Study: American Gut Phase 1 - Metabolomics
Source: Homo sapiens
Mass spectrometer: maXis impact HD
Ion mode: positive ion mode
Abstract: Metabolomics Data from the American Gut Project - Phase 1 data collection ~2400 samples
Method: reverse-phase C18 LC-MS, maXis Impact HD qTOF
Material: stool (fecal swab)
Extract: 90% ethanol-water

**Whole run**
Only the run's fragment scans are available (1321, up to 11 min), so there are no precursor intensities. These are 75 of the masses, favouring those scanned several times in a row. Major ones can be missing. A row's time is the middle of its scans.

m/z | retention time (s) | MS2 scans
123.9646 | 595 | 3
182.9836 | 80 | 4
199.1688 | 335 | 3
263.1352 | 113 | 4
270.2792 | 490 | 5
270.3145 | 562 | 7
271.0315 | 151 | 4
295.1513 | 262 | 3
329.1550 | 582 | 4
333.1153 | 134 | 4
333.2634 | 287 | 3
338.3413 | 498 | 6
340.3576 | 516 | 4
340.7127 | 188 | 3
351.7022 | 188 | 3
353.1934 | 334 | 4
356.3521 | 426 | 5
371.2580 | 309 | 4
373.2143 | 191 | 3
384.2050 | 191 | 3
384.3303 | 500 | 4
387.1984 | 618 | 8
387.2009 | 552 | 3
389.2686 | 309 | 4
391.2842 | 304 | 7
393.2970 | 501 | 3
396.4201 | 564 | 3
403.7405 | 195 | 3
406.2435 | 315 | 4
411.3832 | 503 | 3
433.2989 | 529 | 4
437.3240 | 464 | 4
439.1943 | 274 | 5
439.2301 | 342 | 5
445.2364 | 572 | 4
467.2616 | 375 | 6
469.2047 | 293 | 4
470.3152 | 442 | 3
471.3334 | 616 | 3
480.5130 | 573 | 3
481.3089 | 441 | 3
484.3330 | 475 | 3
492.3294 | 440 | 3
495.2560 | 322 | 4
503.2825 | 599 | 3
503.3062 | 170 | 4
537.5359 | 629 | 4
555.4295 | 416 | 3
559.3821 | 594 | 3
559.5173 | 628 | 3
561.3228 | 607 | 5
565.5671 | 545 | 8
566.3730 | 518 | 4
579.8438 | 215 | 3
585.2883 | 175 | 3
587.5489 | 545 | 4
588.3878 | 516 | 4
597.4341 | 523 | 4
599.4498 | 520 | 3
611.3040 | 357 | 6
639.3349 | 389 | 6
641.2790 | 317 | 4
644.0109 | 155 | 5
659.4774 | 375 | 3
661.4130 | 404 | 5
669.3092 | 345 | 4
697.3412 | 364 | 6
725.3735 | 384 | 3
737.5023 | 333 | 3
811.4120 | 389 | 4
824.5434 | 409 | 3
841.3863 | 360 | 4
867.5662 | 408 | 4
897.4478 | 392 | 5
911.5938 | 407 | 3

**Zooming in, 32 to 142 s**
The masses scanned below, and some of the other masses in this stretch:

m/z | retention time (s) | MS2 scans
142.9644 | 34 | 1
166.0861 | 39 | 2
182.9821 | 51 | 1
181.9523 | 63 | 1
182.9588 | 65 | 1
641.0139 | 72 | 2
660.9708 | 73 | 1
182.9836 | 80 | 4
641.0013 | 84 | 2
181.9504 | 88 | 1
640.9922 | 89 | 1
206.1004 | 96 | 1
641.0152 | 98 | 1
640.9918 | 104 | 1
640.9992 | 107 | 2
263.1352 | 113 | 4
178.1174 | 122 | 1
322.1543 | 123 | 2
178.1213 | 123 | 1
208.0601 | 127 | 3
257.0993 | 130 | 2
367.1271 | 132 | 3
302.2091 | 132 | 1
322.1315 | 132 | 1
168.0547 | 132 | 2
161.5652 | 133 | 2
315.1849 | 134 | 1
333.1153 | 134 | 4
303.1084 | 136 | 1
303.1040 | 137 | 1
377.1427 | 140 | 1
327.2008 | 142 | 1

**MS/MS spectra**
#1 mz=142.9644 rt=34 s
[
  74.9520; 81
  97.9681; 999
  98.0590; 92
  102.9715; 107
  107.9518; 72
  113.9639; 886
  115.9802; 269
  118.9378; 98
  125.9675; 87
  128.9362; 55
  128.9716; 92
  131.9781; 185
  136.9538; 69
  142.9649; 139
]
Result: Reads as inorganic or metal-containing ion.

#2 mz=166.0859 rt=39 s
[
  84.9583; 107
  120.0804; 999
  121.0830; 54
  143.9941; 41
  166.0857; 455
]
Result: Neutral formula C9H11NO2 ([M+H]+); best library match Phenylalanine, SMILES c1ccccc1CC(N)C(=O)O. Isomers are not excluded. Class: Organic acids and derivatives / Carboxylic acids and derivatives.
Annotated peaks: 120.0804 C8H10N+ (loss of CH2O2) | 166.0857 C9H12NO2+ (precursor)

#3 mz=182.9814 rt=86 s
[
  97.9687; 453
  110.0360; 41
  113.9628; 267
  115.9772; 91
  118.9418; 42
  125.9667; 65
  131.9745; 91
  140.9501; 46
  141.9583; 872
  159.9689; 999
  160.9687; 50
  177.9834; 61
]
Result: Reads as inorganic or metal-containing ion.

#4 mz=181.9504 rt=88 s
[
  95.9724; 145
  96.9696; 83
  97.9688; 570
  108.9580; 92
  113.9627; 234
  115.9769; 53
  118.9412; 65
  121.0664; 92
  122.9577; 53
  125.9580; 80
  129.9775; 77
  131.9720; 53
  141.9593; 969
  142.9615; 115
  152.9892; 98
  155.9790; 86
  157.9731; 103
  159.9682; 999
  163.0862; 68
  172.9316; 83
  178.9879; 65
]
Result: Reads as inorganic or metal-containing ion.

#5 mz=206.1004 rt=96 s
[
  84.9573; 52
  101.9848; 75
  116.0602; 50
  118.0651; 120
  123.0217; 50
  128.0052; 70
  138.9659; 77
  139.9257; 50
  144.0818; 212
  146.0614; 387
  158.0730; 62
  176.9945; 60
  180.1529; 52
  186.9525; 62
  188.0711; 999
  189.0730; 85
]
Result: Likely Tryptophan, NC(Cc1c[nH]c2ccccc12)C(=O)O (C11H12N2O2, [M+H]+). The selected precursor is its M+1 isotope peak.

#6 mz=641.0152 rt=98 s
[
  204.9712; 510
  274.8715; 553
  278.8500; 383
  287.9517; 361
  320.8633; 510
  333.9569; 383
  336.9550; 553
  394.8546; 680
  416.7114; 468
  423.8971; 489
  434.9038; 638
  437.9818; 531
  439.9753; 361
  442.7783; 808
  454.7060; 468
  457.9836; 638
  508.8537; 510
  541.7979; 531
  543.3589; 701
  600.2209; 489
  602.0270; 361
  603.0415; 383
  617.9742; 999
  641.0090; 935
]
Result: Reads as inorganic or metal-containing ion.

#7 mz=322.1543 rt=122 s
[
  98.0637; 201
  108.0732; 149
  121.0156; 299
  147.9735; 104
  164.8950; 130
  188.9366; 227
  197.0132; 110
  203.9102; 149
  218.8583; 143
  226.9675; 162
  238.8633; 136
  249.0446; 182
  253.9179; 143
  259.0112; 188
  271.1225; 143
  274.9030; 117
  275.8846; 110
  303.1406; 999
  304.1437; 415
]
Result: Tentative composition C19H20N3O2+. This scan alone may not settle the call.

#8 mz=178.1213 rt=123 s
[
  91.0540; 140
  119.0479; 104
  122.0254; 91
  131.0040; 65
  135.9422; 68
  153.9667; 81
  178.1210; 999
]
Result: Tentative composition C9H17NNaO+. This scan alone may not settle the call.

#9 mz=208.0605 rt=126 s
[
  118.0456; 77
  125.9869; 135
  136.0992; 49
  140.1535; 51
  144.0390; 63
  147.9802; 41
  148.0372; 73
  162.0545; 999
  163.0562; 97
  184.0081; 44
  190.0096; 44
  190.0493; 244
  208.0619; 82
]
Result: C10H10NO4+; most likely C10H9NO4 as [M+H]+. No structure assigned. This scan alone may not settle the call.
Ranked candidates for C10H9NO4 [M+H]+: 2-(6-hydroxy-2-oxo-1,3-dihydroindol-3-yl)acetic acid, O=C(O)CC1C(=O)Nc2cc(O)ccc21 0.09 | 2-(5-hydroxy-2-oxo-1,3-dihydroindol-3-yl)acetic acid, O=C(O)CC1C(=O)Nc2ccc(O)cc21 (in silico) 0.04 | other 0.87
Annotated peaks: 162.0545 C9H8NO2+ (loss of CH2O2) | 190.0493 C10H8NO3+ (loss of H2O) | 208.0619 C10H10NO4+ (precursor)

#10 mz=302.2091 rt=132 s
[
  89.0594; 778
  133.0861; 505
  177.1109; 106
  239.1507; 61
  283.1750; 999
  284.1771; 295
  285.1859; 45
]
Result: Tentative composition C14H28N3O4+. This scan alone may not settle the call.
Ranked candidates for C14H27N3O4 [M+H]+: CCCCCNC(=O)CCCNC(=O)CCC(N)C(=O)O 0.12 | other 0.88

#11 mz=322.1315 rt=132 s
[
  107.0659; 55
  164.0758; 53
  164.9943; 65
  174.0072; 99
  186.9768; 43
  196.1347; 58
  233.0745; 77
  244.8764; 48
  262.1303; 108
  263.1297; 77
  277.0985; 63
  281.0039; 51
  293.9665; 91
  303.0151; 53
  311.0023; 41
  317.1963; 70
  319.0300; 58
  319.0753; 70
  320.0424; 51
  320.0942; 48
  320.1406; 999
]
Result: Tentative composition C17H16N5O2+. This scan alone may not settle the call. Some main peaks are unassigned, so the spectrum may be mixed.

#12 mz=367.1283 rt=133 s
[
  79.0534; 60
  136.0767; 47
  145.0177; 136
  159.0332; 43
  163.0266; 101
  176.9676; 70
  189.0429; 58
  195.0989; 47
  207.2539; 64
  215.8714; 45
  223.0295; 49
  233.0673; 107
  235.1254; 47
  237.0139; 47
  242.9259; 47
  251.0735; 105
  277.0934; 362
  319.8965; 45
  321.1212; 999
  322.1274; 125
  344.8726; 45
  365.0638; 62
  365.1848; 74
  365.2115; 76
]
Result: Tentative composition C20H19N2O5+. This scan alone may not settle the call.
Annotated peaks: 79.0534 C6H7+ | 163.0266 C8H5NO3+• | 233.0673 C12H11NO4+• | 277.0934 C14H15NO5+• | 321.1212 C19H17N2O3+ (loss of CH2O2)

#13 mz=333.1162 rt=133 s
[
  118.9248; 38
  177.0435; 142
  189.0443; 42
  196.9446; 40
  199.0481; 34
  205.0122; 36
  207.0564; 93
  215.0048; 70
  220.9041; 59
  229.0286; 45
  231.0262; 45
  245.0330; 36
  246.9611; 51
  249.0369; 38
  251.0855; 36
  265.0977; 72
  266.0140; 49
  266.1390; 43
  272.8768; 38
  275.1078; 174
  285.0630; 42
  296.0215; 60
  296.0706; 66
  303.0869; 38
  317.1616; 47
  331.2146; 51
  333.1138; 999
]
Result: Tentative composition C12H22NaO9+. This scan alone may not settle the call.

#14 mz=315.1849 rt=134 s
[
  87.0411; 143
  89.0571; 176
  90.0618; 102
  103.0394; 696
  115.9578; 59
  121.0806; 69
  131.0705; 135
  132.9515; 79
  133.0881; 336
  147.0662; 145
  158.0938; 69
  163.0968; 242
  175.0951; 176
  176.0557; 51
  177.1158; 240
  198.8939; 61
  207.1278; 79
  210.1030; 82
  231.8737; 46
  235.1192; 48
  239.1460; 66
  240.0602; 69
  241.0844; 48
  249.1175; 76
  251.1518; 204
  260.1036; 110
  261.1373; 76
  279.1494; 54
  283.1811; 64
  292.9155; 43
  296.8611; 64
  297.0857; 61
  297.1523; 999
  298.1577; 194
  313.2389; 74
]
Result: Probably not a sample metabolite as such: magnesium adduct ion, MgC15H31O3S+.

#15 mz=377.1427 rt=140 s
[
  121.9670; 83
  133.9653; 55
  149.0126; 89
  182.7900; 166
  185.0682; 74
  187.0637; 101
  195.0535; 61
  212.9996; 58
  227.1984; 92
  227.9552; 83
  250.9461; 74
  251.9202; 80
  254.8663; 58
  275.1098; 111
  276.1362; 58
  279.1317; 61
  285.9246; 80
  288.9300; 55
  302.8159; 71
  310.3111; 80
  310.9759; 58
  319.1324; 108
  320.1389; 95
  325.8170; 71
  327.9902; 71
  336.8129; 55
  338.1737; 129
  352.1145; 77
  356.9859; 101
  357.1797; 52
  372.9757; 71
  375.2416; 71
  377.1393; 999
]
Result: Tentative composition C14H26NaO10+. This scan alone may not settle the call.

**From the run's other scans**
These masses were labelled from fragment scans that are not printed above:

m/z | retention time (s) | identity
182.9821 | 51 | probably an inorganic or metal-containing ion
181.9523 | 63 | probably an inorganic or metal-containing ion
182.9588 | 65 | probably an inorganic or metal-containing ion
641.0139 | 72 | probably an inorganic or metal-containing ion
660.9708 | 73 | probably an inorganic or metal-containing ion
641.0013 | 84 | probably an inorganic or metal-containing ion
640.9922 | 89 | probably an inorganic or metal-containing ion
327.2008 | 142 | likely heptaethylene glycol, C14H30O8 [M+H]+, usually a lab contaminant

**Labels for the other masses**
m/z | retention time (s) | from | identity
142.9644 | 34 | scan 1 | probably an inorganic or metal-containing ion
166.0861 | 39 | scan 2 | putatively Phenylalanine, C9H11NO2 [M+H]+
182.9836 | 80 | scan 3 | probably an inorganic or metal-containing ion
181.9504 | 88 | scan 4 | probably an inorganic or metal-containing ion
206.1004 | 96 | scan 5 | perhaps an isotope peak of C11H13N2O2+
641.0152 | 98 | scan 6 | probably an inorganic or metal-containing ion
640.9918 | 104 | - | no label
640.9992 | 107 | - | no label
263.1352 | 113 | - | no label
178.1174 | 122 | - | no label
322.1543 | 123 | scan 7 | tentatively C19H20N3O2+
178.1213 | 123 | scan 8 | tentatively C9H17NNaO+
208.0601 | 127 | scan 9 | probably C10H9NO4 [M+H]+
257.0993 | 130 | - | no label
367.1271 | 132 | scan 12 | tentatively C20H19N2O5+
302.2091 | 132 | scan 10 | tentatively C14H28N3O4+
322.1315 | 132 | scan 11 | tentatively C17H16N5O2+ (the spectrum may be mixed)
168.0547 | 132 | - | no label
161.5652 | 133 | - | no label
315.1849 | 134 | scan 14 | probably a magnesium adduct ion, in a PEG-type series, so probably a contaminant
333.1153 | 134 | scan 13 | tentatively C12H22NaO9+
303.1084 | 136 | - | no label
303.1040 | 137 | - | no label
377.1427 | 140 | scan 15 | tentatively C14H26NaO10+